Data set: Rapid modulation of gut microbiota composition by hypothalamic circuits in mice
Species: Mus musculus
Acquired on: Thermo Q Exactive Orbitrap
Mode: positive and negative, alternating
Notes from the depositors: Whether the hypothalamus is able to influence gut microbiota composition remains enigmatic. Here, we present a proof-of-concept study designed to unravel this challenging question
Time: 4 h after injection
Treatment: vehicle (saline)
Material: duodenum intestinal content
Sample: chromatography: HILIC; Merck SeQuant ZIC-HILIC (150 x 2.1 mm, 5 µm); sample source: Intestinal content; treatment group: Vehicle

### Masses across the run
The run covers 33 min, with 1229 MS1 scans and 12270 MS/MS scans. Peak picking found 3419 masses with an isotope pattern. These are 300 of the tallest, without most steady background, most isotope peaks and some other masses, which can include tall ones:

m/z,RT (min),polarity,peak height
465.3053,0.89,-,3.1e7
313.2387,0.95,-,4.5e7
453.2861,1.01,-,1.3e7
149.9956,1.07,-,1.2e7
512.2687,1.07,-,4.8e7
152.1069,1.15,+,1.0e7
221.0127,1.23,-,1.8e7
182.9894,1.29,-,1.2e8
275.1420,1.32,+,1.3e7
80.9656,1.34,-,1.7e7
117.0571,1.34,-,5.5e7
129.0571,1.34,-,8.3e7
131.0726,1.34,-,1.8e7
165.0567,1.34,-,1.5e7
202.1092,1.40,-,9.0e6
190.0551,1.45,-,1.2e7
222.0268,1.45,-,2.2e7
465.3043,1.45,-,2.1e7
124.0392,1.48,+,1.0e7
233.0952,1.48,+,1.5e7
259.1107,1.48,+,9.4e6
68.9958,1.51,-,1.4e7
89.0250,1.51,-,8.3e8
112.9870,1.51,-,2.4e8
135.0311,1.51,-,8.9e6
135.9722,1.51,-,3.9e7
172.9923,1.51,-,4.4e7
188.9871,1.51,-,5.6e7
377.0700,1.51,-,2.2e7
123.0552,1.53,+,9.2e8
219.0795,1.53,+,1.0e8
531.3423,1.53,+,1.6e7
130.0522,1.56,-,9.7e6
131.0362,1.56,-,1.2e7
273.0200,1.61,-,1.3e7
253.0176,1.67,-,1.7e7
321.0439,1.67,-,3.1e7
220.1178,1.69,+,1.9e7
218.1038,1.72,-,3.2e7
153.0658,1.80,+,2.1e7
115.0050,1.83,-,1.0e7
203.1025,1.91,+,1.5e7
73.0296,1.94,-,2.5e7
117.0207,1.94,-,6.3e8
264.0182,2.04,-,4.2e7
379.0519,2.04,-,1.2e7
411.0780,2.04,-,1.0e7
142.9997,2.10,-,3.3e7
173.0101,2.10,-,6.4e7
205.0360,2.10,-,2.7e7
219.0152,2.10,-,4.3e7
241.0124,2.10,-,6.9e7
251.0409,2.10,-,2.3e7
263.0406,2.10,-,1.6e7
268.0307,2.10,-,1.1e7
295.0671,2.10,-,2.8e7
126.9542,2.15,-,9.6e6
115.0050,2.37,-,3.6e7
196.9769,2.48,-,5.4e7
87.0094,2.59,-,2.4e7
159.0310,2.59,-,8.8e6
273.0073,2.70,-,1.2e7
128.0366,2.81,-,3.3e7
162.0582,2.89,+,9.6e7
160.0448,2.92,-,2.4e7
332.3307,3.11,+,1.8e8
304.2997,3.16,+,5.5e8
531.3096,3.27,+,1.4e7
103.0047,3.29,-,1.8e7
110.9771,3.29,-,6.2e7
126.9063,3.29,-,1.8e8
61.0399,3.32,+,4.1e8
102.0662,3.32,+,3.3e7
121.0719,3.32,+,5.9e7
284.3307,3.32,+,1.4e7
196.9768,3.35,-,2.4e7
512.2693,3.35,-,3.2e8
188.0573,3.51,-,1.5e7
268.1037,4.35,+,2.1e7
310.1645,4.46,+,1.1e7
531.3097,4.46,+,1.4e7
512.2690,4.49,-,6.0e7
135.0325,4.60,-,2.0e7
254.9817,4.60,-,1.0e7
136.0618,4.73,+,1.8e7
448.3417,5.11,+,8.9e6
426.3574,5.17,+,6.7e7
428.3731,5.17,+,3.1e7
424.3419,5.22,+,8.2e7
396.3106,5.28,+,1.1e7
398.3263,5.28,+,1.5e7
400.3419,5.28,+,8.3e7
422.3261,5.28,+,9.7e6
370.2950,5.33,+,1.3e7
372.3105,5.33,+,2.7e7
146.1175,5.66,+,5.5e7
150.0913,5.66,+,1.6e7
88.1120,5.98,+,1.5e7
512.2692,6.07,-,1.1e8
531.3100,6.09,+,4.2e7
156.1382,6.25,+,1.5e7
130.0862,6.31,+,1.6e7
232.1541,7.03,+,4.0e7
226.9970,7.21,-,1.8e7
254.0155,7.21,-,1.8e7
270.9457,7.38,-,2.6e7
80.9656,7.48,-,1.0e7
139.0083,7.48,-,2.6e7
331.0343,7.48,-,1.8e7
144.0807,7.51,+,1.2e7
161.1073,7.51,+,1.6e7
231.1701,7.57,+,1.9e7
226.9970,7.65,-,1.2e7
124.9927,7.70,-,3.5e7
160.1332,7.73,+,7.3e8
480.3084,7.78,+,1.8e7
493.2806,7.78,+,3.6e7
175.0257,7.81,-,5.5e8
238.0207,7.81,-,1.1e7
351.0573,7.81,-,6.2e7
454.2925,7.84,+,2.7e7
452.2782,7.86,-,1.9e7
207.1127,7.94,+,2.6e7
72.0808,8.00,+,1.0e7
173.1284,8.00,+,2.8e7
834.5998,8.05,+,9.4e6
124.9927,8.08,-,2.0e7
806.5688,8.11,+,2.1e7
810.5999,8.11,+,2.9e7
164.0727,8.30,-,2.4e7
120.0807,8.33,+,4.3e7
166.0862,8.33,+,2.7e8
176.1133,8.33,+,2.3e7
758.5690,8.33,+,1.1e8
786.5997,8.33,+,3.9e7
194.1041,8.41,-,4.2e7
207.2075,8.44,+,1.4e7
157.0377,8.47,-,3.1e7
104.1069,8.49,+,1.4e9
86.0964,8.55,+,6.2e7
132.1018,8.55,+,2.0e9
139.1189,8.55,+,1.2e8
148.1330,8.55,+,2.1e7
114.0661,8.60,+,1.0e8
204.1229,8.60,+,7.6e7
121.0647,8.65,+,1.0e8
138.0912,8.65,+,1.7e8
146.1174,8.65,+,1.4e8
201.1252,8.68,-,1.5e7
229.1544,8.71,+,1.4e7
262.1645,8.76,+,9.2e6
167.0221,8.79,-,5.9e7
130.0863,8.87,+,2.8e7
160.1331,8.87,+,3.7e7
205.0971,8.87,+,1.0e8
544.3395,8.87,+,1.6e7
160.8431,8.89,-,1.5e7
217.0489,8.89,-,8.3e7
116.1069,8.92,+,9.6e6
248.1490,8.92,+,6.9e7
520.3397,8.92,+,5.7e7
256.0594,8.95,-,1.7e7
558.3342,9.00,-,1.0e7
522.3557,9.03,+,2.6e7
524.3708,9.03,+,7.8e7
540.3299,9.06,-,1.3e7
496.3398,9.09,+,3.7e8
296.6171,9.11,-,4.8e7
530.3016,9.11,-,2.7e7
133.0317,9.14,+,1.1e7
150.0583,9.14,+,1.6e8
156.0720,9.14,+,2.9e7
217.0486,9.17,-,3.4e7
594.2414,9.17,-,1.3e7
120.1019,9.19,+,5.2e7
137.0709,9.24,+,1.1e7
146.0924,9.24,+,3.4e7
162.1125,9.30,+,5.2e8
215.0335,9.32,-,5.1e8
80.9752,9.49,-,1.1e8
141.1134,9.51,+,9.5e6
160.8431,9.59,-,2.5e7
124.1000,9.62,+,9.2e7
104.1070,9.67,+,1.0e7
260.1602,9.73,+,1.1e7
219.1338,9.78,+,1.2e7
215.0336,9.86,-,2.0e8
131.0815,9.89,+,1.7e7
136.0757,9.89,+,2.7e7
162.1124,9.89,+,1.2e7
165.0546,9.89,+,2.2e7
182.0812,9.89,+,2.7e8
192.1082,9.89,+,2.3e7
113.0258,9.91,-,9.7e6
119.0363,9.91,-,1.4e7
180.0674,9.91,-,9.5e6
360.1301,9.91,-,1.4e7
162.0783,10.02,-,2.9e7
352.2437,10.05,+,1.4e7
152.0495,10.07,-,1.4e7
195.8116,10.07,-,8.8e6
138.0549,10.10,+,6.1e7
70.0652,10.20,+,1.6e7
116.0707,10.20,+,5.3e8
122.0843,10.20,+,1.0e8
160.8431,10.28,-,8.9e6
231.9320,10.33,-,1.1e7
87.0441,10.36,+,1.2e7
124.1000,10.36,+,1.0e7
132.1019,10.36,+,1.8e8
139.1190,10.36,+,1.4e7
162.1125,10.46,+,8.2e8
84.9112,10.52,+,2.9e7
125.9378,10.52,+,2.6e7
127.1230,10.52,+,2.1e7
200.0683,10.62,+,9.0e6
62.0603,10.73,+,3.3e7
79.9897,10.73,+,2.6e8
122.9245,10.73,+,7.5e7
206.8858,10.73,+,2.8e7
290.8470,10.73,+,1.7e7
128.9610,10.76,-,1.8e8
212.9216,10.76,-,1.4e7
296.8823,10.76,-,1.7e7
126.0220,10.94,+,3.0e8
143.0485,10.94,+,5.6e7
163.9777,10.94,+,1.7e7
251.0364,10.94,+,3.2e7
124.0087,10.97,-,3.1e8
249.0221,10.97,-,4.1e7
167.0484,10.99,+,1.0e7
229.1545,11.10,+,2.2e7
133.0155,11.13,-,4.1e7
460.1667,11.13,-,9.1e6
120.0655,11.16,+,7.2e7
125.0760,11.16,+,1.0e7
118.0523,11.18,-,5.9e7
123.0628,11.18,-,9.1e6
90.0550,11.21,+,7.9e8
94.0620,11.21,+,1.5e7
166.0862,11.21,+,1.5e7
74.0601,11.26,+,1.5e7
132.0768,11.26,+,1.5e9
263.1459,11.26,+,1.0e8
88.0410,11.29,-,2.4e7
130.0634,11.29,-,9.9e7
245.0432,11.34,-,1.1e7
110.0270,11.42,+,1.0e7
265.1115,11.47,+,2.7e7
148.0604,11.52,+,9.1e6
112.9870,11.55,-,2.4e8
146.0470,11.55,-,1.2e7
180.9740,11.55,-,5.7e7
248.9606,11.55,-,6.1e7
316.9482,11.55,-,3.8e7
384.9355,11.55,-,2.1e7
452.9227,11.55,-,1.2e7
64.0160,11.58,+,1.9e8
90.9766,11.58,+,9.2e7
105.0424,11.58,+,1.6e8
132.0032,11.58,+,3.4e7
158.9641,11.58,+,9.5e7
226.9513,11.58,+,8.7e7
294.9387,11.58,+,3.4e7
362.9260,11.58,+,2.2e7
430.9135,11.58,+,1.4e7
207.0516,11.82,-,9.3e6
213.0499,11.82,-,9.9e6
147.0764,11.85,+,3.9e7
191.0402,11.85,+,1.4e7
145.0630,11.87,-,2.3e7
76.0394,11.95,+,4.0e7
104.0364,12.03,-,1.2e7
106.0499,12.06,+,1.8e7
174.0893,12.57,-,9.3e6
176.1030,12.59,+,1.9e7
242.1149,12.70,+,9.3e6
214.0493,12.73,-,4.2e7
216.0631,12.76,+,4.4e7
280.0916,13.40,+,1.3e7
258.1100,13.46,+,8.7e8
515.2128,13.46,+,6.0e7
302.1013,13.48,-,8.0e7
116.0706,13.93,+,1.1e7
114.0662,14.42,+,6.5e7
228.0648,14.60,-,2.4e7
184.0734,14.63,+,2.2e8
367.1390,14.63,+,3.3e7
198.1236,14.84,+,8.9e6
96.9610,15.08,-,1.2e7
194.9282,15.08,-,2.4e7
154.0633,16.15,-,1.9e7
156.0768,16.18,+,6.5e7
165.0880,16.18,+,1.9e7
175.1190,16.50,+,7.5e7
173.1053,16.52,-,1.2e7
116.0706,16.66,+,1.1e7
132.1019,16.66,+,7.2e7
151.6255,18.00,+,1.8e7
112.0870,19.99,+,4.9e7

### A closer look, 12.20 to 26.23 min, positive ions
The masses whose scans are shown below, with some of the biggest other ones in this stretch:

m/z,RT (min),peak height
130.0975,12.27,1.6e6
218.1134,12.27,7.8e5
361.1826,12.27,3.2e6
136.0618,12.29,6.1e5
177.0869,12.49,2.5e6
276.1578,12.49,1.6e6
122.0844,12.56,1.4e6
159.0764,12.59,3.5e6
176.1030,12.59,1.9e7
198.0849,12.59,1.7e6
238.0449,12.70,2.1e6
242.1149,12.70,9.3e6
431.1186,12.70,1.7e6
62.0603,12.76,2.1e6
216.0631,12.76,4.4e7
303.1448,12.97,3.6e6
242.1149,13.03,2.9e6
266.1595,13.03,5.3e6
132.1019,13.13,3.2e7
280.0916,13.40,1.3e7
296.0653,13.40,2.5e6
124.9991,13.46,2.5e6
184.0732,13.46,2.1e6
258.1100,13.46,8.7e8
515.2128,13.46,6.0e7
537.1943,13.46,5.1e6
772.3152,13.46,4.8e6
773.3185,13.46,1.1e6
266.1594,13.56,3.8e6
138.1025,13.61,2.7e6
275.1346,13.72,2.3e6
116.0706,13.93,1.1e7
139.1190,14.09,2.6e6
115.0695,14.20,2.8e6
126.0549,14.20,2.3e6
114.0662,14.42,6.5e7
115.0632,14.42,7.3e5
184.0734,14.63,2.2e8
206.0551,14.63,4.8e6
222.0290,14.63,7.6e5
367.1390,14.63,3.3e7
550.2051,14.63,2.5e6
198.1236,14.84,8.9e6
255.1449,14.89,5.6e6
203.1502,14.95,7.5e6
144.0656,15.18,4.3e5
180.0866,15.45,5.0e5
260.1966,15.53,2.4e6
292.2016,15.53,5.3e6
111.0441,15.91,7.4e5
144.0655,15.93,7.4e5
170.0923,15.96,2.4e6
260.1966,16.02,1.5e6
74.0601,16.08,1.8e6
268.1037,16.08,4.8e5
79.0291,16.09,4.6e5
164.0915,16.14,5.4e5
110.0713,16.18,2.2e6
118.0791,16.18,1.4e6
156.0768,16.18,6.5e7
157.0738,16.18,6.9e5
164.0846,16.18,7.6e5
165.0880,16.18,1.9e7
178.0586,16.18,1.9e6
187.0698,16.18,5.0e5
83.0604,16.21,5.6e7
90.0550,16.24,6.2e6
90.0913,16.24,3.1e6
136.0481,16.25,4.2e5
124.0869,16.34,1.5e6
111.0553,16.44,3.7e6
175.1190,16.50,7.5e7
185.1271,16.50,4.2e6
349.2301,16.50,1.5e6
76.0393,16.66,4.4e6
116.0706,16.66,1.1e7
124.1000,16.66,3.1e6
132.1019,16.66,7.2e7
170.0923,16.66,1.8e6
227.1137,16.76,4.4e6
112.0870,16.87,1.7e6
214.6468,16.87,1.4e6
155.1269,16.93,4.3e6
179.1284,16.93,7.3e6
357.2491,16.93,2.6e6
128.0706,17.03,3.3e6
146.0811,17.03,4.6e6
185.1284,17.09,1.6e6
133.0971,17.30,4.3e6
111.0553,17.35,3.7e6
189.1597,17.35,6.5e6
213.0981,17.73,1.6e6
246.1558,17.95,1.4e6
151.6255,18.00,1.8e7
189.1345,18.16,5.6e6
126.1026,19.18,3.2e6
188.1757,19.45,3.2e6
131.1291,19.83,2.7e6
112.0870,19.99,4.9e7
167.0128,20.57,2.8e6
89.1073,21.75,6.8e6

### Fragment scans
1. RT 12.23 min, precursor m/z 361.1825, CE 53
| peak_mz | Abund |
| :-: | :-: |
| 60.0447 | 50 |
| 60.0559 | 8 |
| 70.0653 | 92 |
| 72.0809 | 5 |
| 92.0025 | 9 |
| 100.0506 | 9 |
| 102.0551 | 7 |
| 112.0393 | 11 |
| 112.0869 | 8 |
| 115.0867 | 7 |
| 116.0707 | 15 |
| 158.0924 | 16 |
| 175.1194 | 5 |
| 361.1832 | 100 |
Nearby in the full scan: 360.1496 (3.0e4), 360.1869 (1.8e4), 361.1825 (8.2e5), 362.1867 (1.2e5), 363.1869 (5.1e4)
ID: C13H25N6O6+; most likely C13H24N6O6 as [M+H]+. No structure assigned. Class: Polypeptides.
Fragment ions: 60.0447: C2H6NO+; 70.0653: C4H8N+; 72.0809: C4H10N+; 100.0506: C3H6N3O+; 102.0551: C4H8NO2+; 112.0393: C5H6NO2+; 112.0869: C5H10N3+; 115.0867: C5H11N2O+; 116.0707: C5H10NO2+; 158.0924: C6H12N3O2+; 175.1194: C6H15N4O2+; 361.1832: C13H25N6O6+ precursor

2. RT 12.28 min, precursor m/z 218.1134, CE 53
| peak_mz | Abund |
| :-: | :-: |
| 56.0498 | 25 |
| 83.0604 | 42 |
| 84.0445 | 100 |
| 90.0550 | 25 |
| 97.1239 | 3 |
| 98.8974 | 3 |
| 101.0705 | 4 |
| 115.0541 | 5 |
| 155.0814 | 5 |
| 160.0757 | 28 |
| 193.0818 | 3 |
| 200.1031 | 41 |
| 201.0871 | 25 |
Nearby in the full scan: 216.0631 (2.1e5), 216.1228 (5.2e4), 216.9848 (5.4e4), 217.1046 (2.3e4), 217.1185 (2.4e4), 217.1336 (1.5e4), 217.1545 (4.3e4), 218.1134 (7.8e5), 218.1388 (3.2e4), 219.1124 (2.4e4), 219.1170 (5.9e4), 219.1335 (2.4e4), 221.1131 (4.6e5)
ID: C8H16N3O4+; most likely C8H15N3O4 as [M+H]+. No structure assigned.
Fragment ions: 56.0498: C3H6N+; 83.0604: C4H7N2+; 84.0445: C4H6NO+; 90.0550: C3H8NO2+; 101.0705: C4H9N2O+; 155.0814: C7H11N2O2+ loss of CH5NO2; 200.1031: C8H14N3O3+ loss of H2O; 201.0871: C8H13N2O4+ loss of NH3
Possible structures for C8H15N3O4 [M+H]+ (probability): H-Gln-Ala-OH, CC(NC(=O)C(N)CCC(N)=O)C(=O)O (0.52); none of these (0.48)

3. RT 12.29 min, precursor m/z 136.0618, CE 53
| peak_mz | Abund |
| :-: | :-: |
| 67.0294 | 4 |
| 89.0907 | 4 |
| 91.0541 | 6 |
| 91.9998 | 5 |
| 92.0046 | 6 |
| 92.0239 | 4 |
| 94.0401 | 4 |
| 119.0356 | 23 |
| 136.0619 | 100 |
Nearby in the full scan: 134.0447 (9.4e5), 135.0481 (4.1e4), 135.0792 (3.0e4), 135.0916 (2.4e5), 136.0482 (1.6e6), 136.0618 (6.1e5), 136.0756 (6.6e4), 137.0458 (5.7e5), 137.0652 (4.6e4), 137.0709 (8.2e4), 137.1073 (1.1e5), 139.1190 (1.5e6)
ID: Ion formula C5H6N5+; adduct and structure open. Class: Imidazopyrimidines.
Fragment ions: 67.0294: C3H3N2+ loss of C2H3N3; 92.0239: C4H2N3+ loss of CH4N2; 94.0401: C4H4N3+ loss of CH2N2; 119.0356: C5H3N4+ loss of NH3; 136.0619: C5H6N5+ precursor

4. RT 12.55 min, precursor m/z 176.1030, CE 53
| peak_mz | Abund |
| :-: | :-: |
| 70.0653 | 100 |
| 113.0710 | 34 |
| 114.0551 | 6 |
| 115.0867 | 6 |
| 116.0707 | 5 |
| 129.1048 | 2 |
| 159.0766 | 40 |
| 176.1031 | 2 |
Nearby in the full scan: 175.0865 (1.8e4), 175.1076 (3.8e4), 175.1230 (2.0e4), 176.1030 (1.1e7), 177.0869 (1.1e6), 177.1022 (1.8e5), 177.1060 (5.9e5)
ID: [M+H]+ of Citrulline (C6H13N3O3); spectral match. NC(=O)NCCCC(N)C(=O)O.
Fragment ions: 70.0653: C4H8N+; 113.0710: C5H9N2O+ loss of CH5NO2; 114.0551: C5H8NO2+ loss of CH6N2O; 115.0867: C5H11N2O+ loss of CH3NO2; 116.0707: C5H10NO2+ loss of CH4N2O; 159.0766: C6H11N2O3+ loss of NH3; 176.1031: C6H14N3O3+ precursor

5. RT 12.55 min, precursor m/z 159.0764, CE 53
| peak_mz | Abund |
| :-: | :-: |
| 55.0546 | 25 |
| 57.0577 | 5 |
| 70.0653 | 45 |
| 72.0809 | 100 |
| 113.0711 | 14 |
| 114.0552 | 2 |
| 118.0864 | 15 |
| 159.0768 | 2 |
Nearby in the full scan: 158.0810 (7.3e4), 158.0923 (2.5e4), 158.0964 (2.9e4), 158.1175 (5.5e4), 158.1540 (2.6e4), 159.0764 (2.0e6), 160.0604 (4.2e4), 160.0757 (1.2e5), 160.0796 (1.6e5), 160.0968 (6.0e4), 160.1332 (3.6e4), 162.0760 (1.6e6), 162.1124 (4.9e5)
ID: Elutes with scan 4, and the two masses fit one molecule, C6H13N3O3, as [M+H]+ there and [M+H-NH3]+ here. The ion is then C6H11N2O3+.
Fragment ions: 55.0546: C4H7+; 70.0653: C4H8N+ loss of C2H3NO3; 72.0809: C4H10N+ loss of C2HNO3; 113.0711: C5H9N2O+ loss of CH2O2; 159.0768: C6H11N2O3+ precursor

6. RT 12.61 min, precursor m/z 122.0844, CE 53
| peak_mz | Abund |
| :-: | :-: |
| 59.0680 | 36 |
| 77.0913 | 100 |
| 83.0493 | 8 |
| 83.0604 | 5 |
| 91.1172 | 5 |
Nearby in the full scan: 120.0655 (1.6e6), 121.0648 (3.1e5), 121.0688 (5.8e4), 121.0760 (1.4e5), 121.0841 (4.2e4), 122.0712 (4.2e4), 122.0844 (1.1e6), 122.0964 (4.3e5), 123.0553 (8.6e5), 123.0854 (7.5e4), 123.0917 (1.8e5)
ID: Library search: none. No formula scored well. Small ions: 83.0604 C4H7N2+.

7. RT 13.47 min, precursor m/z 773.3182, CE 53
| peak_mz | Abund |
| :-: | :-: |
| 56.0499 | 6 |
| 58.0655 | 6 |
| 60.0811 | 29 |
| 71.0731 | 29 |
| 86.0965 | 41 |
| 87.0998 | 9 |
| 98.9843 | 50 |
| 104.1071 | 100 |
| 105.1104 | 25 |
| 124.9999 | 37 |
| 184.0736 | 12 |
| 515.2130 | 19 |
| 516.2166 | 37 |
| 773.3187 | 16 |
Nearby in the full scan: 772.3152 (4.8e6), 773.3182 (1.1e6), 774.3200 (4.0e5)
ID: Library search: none. No formula scored well. Small ions: 104.1071 C5H14NO+, 86.0965 C5H12N+, 60.0811 C3H10N+, 58.0655 C3H8N+, 56.0499 C3H6N+.

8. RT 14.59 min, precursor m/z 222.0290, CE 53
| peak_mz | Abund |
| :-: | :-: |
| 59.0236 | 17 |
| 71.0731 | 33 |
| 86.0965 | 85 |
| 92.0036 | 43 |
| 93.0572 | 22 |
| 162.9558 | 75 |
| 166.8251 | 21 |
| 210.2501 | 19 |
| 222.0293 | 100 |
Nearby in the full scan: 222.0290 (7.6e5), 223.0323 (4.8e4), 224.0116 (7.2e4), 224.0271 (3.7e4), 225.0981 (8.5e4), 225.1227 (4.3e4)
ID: Ion formula C5H14KNO4P+; adduct and structure open. This ion alone may not settle the call.
Fragment ions: 86.0965: C5H12N+; 162.9558: C2H5KO4P+ loss of C3H9N; 222.0293: C5H14KNO4P+ precursor

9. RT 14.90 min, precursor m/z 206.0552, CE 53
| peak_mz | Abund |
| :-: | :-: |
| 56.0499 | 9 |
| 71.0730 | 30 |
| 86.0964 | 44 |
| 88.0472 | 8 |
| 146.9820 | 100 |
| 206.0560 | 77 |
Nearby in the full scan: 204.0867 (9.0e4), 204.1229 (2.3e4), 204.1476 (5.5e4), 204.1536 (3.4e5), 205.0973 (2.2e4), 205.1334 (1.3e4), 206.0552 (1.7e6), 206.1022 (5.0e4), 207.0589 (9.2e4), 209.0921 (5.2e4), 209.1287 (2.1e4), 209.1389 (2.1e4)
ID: This mass peaks at the same time as that of scan 8, and together they fit one molecule, C5H14NO4P, as [M+K]+ there and [M+Na]+ here. Likely Phosphocholine, C[N+](C)(C)CCOP(=O)([O-])O (C5H14NO4P, [M+Na]+). Class: Organic phosphoric acids and derivatives.
Fragment ions: 56.0499: C3H6N+; 86.0964: C5H12N+; 146.9820: C2H5NaO4P+ loss of C3H9N; 206.0560: C5H14NNaO4P+ precursor
Possible structures for C5H14NO4P [M+Na]+ (probability): Phosphocholine, C[N+](C)(C)CCOP(=O)([O-])O (0.88); none of these (0.12)

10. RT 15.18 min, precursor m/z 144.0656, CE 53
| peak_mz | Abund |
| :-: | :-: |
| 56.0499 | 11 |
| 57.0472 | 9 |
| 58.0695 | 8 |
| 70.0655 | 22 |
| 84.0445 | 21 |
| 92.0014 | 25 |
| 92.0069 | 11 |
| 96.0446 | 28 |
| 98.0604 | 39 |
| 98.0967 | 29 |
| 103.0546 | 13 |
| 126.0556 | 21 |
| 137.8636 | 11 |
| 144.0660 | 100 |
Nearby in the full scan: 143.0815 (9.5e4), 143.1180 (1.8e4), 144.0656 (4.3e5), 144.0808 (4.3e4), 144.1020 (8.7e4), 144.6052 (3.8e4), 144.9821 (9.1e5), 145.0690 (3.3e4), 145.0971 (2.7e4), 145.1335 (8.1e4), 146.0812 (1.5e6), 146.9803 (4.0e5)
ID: Ion formula C6H10NO3+; adduct and structure open.
Fragment ions: 56.0499: C3H6N+ loss of C3H4O3; 70.0655: C4H8N+ loss of C2H2O3; 84.0445: C4H6NO+ loss of C2H4O2; 96.0446: C5H6NO+ loss of CH4O2; 98.0604: C5H8NO+ loss of CH2O2; 126.0556: C6H8NO2+ loss of H2O; 144.0660: C6H10NO3+ precursor

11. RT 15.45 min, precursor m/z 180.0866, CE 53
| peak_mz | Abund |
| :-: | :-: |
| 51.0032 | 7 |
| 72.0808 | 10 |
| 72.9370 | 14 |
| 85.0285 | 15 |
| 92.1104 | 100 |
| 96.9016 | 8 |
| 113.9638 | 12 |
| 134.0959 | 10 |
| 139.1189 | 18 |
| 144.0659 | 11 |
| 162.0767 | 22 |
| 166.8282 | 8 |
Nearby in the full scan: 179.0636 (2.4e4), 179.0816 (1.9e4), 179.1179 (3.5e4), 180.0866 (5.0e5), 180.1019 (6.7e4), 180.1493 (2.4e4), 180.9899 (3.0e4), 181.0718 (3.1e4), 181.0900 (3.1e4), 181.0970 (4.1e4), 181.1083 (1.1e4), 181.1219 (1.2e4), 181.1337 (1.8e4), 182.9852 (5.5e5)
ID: Ion formula C6H14NO5+; adduct and structure open. Some main peaks are unassigned, so the spectrum may be mixed.

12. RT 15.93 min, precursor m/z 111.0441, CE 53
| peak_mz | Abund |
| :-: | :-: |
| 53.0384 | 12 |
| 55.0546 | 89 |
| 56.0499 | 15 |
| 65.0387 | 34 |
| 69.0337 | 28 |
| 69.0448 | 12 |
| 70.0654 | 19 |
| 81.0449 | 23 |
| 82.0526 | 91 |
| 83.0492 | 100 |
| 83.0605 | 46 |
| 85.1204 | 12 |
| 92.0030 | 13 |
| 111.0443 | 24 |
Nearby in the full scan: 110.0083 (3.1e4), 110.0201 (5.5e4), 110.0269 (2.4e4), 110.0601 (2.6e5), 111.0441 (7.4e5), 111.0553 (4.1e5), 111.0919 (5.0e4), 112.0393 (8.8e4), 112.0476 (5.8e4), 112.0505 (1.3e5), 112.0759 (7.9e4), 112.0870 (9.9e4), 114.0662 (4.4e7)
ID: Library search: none. No formula scored well. Mass differences fit CO to 83.0492, C2H2O to 69.0337, CH2O2 to 65.0387. Small ions: 83.0492 C5H7O+, 81.0449 C4H5N2+, 69.0448 C3H5N2+, 69.0337 C4H5O+, 65.0387 C5H5+, 55.0546 C4H7+, 53.0384 C4H5+.

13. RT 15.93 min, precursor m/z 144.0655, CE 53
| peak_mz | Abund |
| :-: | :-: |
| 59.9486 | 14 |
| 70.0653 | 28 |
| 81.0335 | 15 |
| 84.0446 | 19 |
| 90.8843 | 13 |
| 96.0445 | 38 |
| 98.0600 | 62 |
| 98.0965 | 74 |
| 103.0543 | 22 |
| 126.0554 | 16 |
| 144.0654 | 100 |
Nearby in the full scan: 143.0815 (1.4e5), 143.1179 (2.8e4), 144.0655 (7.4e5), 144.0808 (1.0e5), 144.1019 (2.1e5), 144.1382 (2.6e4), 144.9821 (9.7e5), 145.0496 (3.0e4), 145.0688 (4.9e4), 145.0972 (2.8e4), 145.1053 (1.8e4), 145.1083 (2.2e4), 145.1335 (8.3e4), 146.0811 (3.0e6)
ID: Ion formula C6H10NO3+; adduct and structure open.
Fragment ions: 70.0653: C4H8N+ loss of C2H2O3; 81.0335: C5H5O+ loss of CH5NO2; 84.0446: C4H6NO+ loss of C2H4O2; 96.0445: C5H6NO+ loss of CH4O2; 98.0600: C5H8NO+ loss of CH2O2; 126.0554: C6H8NO2+ loss of H2O; 144.0654: C6H10NO3+ precursor

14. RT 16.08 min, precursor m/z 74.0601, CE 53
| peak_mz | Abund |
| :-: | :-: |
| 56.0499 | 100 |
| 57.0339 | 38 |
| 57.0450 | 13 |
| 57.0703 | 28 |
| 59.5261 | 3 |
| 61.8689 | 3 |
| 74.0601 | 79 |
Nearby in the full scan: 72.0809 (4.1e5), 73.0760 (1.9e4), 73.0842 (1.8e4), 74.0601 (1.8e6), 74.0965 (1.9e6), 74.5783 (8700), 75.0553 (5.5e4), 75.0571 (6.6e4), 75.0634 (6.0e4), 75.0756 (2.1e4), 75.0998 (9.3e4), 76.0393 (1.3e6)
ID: Tentatively Aminoacetone, CC(=O)CN (C3H7NO, [M+H]+). The spectrum may be mixed.
Fragment ions: 56.0499: C3H6N+ loss of H2O; 57.0339: C3H5O+ loss of NH3; 74.0601: C3H8NO+ precursor
Possible structures for C3H7NO [M+H]+ (probability): Aminoacetone, CC(=O)CN (0.51); none of these (0.49)

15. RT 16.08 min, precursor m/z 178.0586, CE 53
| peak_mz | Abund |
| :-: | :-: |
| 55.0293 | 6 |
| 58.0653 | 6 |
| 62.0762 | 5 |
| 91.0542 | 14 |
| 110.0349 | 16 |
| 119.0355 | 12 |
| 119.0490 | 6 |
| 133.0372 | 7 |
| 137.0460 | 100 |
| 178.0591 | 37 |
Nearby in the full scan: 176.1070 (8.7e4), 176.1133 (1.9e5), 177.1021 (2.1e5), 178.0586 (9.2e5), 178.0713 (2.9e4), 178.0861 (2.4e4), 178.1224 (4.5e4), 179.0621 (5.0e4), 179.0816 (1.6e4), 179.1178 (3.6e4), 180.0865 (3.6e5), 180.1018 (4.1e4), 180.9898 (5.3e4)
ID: Ion formula C6H9N3NaO2+; adduct and structure open. This ion alone may not settle the call.

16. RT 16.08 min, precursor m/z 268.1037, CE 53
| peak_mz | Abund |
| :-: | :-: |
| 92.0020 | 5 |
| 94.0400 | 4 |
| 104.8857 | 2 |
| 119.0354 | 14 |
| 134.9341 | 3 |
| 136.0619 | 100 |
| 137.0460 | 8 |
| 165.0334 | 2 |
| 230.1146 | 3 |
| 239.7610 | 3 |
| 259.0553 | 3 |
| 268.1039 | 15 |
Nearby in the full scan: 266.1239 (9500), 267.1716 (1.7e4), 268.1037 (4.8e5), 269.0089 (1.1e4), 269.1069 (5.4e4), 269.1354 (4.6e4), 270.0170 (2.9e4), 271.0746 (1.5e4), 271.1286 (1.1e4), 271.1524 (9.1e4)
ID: Likely Adenosine, Nc1ncnc2c1ncn2C1OC(CO)C(O)C1O (C10H13N5O4, [M+H]+). Class: Purine nucleosides.
Fragment ions: 94.0400: C4H4N3+; 119.0354: C5H3N4+; 136.0619: C5H6N5+ protonated adenine; 137.0460: C5H5N4O+; 268.1039: C10H14N5O4+ precursor
Possible structures for C10H13N5O4 [M+H]+ (probability): Adenosine, Nc1ncnc2c1ncn2C1OC(CO)C(O)C1O (0.84); none of these (0.16)

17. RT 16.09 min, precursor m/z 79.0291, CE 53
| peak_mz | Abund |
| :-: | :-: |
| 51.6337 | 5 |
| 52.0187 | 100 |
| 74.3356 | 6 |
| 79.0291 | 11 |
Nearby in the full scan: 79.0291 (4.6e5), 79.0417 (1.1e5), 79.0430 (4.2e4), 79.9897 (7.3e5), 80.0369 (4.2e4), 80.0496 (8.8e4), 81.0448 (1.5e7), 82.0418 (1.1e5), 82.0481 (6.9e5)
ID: C4H3N2+; most likely C4H2N2 as [M+H]+. No structure assigned. This scan alone may not settle the call.
Fragment ions: 52.0187: C3H2N+ loss of HCN; 79.0291: C4H3N2+ precursor

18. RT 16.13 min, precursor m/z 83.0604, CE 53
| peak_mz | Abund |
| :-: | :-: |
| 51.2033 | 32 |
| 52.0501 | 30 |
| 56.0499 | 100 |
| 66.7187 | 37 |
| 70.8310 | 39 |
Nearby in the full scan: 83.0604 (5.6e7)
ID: Ion formula C4H7N2+; adduct and structure open. May be an in-source fragment. Some main peaks are unassigned, so the spectrum may be mixed.

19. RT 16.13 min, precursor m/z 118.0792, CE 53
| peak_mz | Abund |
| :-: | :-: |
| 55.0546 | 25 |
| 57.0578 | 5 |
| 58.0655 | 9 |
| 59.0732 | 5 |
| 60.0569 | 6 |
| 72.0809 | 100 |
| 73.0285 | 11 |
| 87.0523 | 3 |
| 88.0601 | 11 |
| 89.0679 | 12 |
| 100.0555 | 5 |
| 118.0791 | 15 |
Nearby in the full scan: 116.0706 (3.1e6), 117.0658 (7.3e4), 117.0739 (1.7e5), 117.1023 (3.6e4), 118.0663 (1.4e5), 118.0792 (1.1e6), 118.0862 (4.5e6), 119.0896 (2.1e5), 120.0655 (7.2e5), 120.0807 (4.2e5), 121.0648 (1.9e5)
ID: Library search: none. No formula scored well. The spectrum may be mixed.

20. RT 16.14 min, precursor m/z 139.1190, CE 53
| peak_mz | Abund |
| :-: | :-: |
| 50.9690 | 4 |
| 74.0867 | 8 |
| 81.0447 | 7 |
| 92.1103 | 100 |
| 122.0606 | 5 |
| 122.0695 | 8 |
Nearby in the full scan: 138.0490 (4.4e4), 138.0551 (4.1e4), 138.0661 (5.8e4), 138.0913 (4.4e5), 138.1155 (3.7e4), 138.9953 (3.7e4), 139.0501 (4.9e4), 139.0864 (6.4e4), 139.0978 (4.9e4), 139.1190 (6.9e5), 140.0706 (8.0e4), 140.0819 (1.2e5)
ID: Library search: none. No formula scored well.

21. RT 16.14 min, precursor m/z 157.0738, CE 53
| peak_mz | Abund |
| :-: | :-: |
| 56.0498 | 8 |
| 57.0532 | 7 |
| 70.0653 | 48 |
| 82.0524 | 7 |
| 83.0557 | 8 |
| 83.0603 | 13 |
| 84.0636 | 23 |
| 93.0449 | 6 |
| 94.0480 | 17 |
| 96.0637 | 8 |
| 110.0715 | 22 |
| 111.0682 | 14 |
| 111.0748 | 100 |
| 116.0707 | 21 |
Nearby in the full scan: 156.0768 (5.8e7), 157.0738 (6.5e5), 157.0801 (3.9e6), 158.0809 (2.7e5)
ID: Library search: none. No formula scored well. Small ions: 116.0707 C5H10NO2+, 110.0715 C5H8N3+, 93.0449 C5H5N2+, 83.0603 C4H7N2+, 56.0498 C3H6N+. The spectrum may be mixed.

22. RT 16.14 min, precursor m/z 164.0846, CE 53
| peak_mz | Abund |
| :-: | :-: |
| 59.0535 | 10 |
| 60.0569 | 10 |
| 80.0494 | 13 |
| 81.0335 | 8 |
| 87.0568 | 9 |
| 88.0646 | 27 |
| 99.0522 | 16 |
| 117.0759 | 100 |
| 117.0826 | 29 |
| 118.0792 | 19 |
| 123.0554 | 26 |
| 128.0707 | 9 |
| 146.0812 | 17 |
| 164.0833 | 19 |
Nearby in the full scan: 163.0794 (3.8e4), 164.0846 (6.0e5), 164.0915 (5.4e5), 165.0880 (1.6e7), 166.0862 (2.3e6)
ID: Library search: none. No formula scored well.

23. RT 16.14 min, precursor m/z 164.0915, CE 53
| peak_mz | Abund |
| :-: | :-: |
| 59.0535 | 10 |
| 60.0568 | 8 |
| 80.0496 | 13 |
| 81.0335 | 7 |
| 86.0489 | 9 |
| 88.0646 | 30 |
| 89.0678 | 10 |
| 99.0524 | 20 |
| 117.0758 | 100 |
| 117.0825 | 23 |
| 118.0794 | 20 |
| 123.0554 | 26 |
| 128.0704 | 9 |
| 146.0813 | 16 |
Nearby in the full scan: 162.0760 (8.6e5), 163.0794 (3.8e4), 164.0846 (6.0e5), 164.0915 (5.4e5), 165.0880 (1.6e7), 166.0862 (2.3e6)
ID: Tentative composition C6H14NO4+. This ion alone may not settle the call. Some main peaks are unassigned, so the spectrum may be mixed. The spectrum may be mixed.

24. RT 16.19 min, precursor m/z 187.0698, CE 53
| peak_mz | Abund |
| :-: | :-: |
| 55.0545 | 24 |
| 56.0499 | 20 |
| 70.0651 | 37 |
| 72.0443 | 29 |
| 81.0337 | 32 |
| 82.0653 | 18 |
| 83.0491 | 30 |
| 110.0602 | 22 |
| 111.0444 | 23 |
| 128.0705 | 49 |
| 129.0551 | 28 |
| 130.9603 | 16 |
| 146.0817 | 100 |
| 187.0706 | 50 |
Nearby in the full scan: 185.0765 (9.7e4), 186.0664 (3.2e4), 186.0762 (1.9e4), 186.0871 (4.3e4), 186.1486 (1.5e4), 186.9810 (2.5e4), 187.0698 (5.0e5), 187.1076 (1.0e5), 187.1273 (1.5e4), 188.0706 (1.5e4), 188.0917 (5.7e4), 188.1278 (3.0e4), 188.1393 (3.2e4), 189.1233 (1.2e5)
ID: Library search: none. No formula scored well. Small ions: 128.0705 C6H10NO2+, 111.0444 C6H7O2+, 110.0602 C6H8NO+, 83.0491 C5H7O+, 82.0653 C5H8N+, 81.0337 C5H5O+, 72.0443 C3H6NO+, 70.0651 C4H8N+, 56.0499 C3H6N+, 55.0545 C4H7+.

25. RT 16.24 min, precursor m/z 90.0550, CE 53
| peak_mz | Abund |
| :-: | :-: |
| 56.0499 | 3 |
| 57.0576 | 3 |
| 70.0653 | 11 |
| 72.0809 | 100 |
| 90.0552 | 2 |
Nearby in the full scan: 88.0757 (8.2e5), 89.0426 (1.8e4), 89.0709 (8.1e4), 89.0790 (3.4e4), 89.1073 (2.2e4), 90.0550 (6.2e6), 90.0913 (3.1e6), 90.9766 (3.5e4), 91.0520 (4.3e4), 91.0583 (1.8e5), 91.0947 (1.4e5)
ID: Tentative composition C3H8NO2+. Some main peaks are unassigned, so the spectrum may be mixed.

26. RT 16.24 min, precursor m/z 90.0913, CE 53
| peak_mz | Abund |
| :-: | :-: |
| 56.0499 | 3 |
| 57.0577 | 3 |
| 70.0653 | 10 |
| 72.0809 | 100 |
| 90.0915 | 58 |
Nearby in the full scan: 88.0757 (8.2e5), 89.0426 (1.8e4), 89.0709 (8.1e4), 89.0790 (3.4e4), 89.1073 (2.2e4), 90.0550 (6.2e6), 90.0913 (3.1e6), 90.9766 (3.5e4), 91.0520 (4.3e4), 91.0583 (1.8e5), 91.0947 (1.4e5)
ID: Likely Dimethylethanolamine, CN(C)CCO (C4H11NO, [M+H]+). Class: Organonitrogen compounds. The spectrum may be mixed.
Fragment ions: 72.0809: C4H10N+ loss of H2O; 90.0915: C4H12NO+ precursor
Possible structures for C4H11NO [M+H]+ (probability): Dimethylethanolamine, CN(C)CCO (0.77); none of these (0.23)

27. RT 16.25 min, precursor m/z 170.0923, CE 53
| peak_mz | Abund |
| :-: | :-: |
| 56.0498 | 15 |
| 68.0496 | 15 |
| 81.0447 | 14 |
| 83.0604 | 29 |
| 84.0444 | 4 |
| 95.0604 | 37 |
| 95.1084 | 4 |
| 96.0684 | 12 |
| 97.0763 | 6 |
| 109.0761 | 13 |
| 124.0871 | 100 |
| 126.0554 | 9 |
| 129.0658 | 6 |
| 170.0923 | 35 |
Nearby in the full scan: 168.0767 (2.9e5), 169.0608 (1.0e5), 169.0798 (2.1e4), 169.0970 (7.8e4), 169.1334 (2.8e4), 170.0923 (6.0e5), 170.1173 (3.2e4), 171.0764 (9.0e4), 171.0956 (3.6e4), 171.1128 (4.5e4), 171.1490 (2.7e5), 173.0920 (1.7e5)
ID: Likely 1-Methyl-L-histidine, Cn1cnc(CC(N)C(=O)O)c1 (C7H11N3O2, [M+H]+). Class: Carboxylic acids and derivatives.
Fragment ions: 56.0498: C3H6N+; 68.0496: C4H6N+; 81.0447: C4H5N2+ loss of C3H7NO2; 83.0604: C4H7N2+ loss of C3H5NO2; 84.0444: C4H6NO+ loss of C3H6N2O; 95.0604: C5H7N2+ loss of C2H5NO2; 97.0763: C5H9N2+ loss of C2H3NO2; 109.0761: C6H9N2+ loss of CH3NO2; 124.0871: C6H10N3+ loss of CH2O2; 126.0554: C6H8NO2+ loss of CH4N2; 129.0658: C5H9N2O2+ loss of C2H3N; 170.0923: C7H12N3O2+ precursor
Possible structures for C7H11N3O2 [M+H]+ (probability): 1-Methyl-L-histidine, Cn1cnc(CC(N)C(=O)O)c1 (0.87); none of these (0.13)

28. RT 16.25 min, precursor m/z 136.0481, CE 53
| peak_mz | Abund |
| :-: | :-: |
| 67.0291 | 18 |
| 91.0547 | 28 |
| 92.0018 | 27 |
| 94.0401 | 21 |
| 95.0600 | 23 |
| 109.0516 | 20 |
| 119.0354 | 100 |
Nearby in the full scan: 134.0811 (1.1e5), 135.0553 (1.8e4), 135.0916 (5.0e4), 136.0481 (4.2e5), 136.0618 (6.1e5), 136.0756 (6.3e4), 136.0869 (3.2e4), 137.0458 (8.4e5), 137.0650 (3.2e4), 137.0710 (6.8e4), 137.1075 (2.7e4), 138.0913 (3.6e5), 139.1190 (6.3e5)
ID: Ion formula C4H7N3NaO+; adduct and structure open. This ion alone may not settle the call. The spectrum may be mixed.

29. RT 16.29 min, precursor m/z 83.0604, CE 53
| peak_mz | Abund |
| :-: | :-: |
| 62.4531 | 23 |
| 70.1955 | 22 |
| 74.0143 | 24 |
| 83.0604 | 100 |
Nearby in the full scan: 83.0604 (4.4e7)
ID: Ion formula C4H7N2+; adduct and structure open. This scan alone may not settle the call.

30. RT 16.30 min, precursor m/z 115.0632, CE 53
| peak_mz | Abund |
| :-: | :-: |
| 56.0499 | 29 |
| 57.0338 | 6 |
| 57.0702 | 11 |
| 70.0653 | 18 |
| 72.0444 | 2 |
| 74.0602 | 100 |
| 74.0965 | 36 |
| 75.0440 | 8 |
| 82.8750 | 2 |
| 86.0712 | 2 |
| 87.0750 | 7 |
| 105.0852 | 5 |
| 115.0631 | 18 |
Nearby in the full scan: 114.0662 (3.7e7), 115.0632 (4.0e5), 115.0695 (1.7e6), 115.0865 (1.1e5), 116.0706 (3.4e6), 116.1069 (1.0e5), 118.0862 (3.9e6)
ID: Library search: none. No formula scored well. Small ions: 75.0440 C3H7O2+, 74.0602 C3H8NO+, 70.0653 C4H8N+, 57.0702 C4H9+, 57.0338 C3H5O+, 56.0499 C3H6N+. The spectrum may be mixed.

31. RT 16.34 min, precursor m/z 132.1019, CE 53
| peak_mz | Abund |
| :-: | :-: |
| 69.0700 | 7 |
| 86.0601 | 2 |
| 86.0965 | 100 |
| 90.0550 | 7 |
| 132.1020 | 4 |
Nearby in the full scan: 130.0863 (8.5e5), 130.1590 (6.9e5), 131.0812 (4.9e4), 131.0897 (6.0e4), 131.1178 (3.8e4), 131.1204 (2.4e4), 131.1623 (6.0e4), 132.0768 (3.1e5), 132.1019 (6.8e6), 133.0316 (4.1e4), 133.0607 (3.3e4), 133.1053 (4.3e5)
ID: Tentatively Leucine, CC(C)CC(N)C(=O)O or a related isomer (C6H13NO2, [M+H]+). Class: Carboxylic acids and derivatives.
Fragment ions: 69.0700: C5H9+ loss of CH5NO2; 86.0965: C5H12N+ loss of CH2O2; 90.0550: C3H8NO2+ loss of C3H6; 132.1020: C6H14NO2+ precursor

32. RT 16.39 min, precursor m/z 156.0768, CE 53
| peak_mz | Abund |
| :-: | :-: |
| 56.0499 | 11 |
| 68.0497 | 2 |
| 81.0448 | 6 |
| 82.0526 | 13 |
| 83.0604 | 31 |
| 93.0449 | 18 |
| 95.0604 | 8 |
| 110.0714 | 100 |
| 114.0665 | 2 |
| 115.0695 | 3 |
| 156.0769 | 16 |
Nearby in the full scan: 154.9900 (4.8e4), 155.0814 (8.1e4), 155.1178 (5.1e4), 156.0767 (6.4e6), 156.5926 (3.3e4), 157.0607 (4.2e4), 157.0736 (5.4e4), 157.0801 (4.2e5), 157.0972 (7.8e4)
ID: C6H9N3O2, seen as [M+H]+. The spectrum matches histidine, C(N)(Cc1c[nH]cn1)C(=O)O (MSI level 2).
Fragment ions: 56.0499: C3H6N+; 68.0497: C4H6N+ loss of C2H4N2O2; 81.0448: C4H5N2+ loss of C2H5NO2; 83.0604: C4H7N2+ loss of C2H3NO2; 93.0449: C5H5N2+ loss of CH5NO2; 95.0604: C5H7N2+ loss of CH3NO2; 110.0714: C5H8N3+ histidine immonium; 156.0769: C6H10N3O2+ precursor

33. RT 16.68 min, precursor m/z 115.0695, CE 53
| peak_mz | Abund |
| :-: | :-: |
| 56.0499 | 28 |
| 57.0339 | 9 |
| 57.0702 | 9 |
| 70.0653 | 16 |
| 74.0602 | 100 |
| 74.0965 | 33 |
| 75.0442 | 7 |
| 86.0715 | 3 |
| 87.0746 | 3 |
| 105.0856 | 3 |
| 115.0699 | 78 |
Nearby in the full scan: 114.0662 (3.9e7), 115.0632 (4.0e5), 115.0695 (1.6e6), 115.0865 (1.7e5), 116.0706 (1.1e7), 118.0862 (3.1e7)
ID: Tentatively Creatinine, CN1CC(=O)NC1=N (C4H7N3O, [M+H]+). The selected precursor is its M+1 isotope peak.

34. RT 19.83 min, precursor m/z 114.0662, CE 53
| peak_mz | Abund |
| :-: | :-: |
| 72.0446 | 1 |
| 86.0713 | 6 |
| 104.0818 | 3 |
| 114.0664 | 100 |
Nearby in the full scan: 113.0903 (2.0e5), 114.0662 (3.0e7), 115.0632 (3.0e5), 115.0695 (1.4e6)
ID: Likely Creatinine, CN1CC(=O)NC1=N (C4H7N3O, [M+H]+).
Fragment ions: 72.0446: C3H6NO+ loss of CH2N2; 86.0713: C3H8N3+ loss of CO; 114.0664: C4H8N3O+ precursor
Possible structures (probability): Creatinine, CN1CC(=O)NC1=N as [M+H]+ (0.71); Creatine, CN(CC(=O)O)C(=N)N as [M+H-H2O]+ (0.05); none of these (0.24)

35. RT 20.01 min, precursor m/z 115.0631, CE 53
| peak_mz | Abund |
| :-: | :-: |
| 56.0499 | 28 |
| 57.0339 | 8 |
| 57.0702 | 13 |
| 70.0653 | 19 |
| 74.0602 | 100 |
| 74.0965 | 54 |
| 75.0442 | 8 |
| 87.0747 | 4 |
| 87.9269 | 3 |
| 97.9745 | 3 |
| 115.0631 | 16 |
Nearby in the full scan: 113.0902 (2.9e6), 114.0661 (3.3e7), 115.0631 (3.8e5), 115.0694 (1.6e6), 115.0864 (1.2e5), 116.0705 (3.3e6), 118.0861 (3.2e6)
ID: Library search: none. No formula scored well. Small ions: 75.0442 C3H7O2+, 74.0602 C3H8NO+, 70.0653 C4H8N+, 57.0702 C4H9+, 57.0339 C3H5O+, 56.0499 C3H6N+. The spectrum may be mixed.

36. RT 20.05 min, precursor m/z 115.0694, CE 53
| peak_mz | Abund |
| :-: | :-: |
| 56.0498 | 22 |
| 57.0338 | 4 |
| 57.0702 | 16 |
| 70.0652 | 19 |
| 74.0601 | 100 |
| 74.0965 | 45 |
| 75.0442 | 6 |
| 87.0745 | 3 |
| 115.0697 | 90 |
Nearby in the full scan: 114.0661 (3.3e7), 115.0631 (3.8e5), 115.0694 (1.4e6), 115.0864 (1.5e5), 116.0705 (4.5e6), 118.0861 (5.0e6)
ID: Tentative composition C4H8N3O+. The selected precursor is its M+1 isotope peak.

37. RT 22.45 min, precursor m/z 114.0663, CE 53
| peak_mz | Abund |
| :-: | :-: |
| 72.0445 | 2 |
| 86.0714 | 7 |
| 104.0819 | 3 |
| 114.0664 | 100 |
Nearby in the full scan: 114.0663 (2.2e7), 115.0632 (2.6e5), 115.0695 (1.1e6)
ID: Likely Creatinine, CN1CC(=O)NC1=N (C4H7N3O, [M+H]+).
Fragment ions: 72.0445: C3H6NO+ loss of CH2N2; 86.0714: C3H8N3+ loss of CO; 114.0664: C4H8N3O+ precursor
Possible structures (probability): Creatinine, CN1CC(=O)NC1=N as [M+H]+ (0.71); Creatine, CN(CC(=O)O)C(=N)N as [M+H-H2O]+ (0.05); none of these (0.24)

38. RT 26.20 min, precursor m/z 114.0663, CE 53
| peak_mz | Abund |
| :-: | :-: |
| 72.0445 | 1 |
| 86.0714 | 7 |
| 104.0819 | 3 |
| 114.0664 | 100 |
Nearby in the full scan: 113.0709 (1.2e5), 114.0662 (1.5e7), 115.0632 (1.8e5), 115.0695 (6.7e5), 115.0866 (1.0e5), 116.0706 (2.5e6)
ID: Likely Creatinine, CN1CC(=O)NC1=N (C4H7N3O, [M+H]+).
Fragment ions: 72.0445: C3H6NO+ loss of CH2N2; 86.0714: C3H8N3+ loss of CO; 114.0664: C4H8N3O+ precursor
Possible structures (probability): Creatinine, CN1CC(=O)NC1=N as [M+H]+ (0.71); Creatine, CN(CC(=O)O)C(=N)N as [M+H-H2O]+ (0.05); none of these (0.24)

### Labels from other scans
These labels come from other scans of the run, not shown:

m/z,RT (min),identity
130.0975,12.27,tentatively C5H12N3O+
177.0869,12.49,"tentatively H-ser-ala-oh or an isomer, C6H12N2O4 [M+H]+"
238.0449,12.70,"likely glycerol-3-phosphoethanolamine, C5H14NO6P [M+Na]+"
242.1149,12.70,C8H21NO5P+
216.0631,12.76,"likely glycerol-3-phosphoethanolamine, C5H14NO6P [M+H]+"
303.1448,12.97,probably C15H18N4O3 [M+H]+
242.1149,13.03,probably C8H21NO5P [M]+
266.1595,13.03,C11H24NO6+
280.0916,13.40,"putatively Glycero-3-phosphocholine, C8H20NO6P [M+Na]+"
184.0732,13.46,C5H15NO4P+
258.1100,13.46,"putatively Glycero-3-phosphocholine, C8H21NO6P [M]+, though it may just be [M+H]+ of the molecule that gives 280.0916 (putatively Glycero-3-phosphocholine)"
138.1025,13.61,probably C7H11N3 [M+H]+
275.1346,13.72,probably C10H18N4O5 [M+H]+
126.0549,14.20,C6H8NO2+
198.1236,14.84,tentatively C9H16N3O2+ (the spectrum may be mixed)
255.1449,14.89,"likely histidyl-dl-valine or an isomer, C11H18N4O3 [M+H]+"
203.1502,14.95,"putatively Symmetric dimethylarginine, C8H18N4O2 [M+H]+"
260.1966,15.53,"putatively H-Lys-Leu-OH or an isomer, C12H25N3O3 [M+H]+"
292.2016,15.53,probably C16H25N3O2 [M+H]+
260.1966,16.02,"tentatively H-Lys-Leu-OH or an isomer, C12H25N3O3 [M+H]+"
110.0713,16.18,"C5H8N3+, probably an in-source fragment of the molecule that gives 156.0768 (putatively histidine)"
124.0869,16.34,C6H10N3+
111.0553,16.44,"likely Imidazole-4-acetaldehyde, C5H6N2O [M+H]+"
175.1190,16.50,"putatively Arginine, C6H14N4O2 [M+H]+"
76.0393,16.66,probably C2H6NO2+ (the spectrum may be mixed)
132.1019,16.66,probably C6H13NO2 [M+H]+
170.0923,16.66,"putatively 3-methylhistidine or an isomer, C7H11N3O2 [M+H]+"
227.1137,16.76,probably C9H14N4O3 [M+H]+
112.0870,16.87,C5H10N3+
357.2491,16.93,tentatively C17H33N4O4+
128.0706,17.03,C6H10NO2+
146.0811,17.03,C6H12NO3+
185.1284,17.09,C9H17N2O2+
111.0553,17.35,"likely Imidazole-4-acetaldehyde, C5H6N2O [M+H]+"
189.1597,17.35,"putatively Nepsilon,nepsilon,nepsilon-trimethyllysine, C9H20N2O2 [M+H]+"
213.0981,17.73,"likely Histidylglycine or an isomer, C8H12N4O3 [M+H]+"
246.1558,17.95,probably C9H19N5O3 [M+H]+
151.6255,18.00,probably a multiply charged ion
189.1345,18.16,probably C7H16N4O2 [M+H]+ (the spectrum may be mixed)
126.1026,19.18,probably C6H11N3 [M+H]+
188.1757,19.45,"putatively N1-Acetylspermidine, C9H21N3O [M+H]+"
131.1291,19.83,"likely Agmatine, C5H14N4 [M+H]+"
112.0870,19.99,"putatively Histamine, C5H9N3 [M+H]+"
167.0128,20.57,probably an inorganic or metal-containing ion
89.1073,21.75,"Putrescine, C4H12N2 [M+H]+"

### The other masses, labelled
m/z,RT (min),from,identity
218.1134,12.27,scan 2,probably C8H15N3O4 [M+H]+
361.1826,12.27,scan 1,probably C13H24N6O6 [M+H]+
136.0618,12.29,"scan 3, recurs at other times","C5H6N5+ (perhaps background, or a peak's tail)"
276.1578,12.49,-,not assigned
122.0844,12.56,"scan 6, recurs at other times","not assigned (perhaps background, or a peak's tail)"
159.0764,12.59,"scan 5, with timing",probably [M+H-NH3]+ of the molecule that gives 176.1030 (putatively Citrulline)
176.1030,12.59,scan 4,"putatively Citrulline, C6H13N3O3 [M+H]+"
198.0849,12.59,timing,probably [M+Na]+ of the molecule that gives 176.1030 (putatively Citrulline)
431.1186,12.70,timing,probably [2M+H]+ of the molecule that gives 238.0449 (likely glycerol-3-phosphoethanolamine)
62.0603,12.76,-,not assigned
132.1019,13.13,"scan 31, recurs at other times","tentatively Leucine or an isomer, C6H13NO2 [M+H]+ (perhaps background, or a peak's tail)"
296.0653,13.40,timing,probably [M+K]+ of the molecule that gives 280.0916 (putatively Glycero-3-phosphocholine)
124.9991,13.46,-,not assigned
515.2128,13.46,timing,probably [2M+H]+ of the molecule that gives 280.0916 (putatively Glycero-3-phosphocholine)
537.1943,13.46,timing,probably [2M+Na]+ of the molecule that gives 280.0916 (putatively Glycero-3-phosphocholine)
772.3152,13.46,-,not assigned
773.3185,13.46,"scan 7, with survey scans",probably an isotope peak of 772.3152
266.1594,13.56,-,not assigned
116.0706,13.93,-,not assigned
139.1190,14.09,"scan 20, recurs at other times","not assigned (perhaps background, or a peak's tail)"
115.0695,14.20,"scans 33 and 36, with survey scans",probably an isotope peak of 114.0662
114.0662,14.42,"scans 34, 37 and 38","likely Creatinine, C4H7N3O [M+H]+"
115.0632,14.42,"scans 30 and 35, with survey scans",probably an isotope peak of 114.0662
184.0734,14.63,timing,probably [M+H]+ of the molecule that gives 206.0551 (likely Phosphocholine)
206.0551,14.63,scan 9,"likely Phosphocholine, C5H14NO4P [M+Na]+"
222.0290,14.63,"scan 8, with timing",probably [M+K]+ of the molecule that gives 206.0551 (likely Phosphocholine)
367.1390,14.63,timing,probably [2M+H]+ of the molecule that gives 206.0551 (likely Phosphocholine)
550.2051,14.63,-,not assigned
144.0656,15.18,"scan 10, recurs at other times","C6H10NO3+ (perhaps background, or a peak's tail)"
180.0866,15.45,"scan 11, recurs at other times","probably C6H14NO5+ (the spectrum may be mixed) (perhaps background, or a peak's tail)"
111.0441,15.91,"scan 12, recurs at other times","not assigned (perhaps background, or a peak's tail)"
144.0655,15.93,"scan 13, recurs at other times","C6H10NO3+ (perhaps background, or a peak's tail)"
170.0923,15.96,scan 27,"likely 1-Methyl-L-histidine, C7H11N3O2 [M+H]+"
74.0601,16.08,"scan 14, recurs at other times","tentatively Aminoacetone, C3H7NO [M+H]+ (the spectrum may be mixed) (perhaps background, or a peak's tail)"
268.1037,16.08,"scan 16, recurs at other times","likely Adenosine, C10H13N5O4 [M+H]+ (perhaps background, or a peak's tail)"
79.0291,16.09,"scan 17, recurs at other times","probably C4H2N2 [M+H]+ (perhaps background, or a peak's tail)"
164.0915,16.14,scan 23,tentatively C6H14NO4+ (the spectrum may be mixed)
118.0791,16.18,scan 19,not assigned
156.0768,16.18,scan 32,"putatively histidine, C6H9N3O2 [M+H]+"
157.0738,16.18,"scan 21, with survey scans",probably an isotope peak of 156.0768
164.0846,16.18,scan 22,not assigned
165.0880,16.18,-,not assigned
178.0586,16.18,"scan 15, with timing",probably [M+Na]+ of the molecule that gives 156.0768 (putatively histidine)
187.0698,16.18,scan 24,not assigned
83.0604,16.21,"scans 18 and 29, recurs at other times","probably C4H7N2+ (the spectrum may be mixed) (perhaps background, or a peak's tail)"
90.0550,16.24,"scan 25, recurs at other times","tentatively C3H8NO2+ (the spectrum may be mixed) (perhaps background, or a peak's tail)"
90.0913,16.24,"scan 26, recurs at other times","likely Dimethylethanolamine, C4H11NO [M+H]+ (the spectrum may be mixed) (perhaps background, or a peak's tail)"
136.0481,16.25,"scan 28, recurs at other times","probably C4H7N3NaO+ (the spectrum may be mixed) (perhaps background, or a peak's tail)"
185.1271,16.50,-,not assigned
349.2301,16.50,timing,probably [2M+H]+ of the molecule that gives 175.1190 (putatively Arginine)
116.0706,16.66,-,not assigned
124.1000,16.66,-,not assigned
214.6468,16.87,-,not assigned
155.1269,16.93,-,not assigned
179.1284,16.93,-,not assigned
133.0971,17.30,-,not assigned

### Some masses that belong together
- At 12.59 min, 3 masses probably come from one molecule, putatively Citrulline (C6H13N3O3): 176.1030 [M+H]+, 198.0849 [M+Na]+ and 159.0764 [M+H-NH3]+.
- At 12.70 min, 2 masses probably come from one molecule, likely glycerol-3-phosphoethanolamine (C5H14NO6P): 238.0449 [M+Na]+ and 431.1186 [2M+H]+.
- At 13.40 min, 4 masses probably come from one molecule, putatively Glycero-3-phosphocholine (C8H20NO6P): 280.0916 [M+Na]+, 296.0653 [M+K]+, 515.2128 [2M+H]+ and 537.1943 [2M+Na]+.
- At 14.63 min, 4 masses probably come from one molecule, likely Phosphocholine (C5H14NO4P): 206.0551 [M+Na]+, 184.0734 [M+H]+, 222.0290 [M+K]+ and 367.1390 [2M+H]+.
- At 16.18 min, 3 masses probably come from one molecule, putatively histidine (C6H9N3O2): 156.0768 [M+H]+, 178.0586 [M+Na]+ and 110.0713 fragment.
- At 16.50 min, 2 masses probably come from one molecule, putatively Arginine (C6H14N4O2): 175.1190 [M+H]+ and 349.2301 [2M+H]+.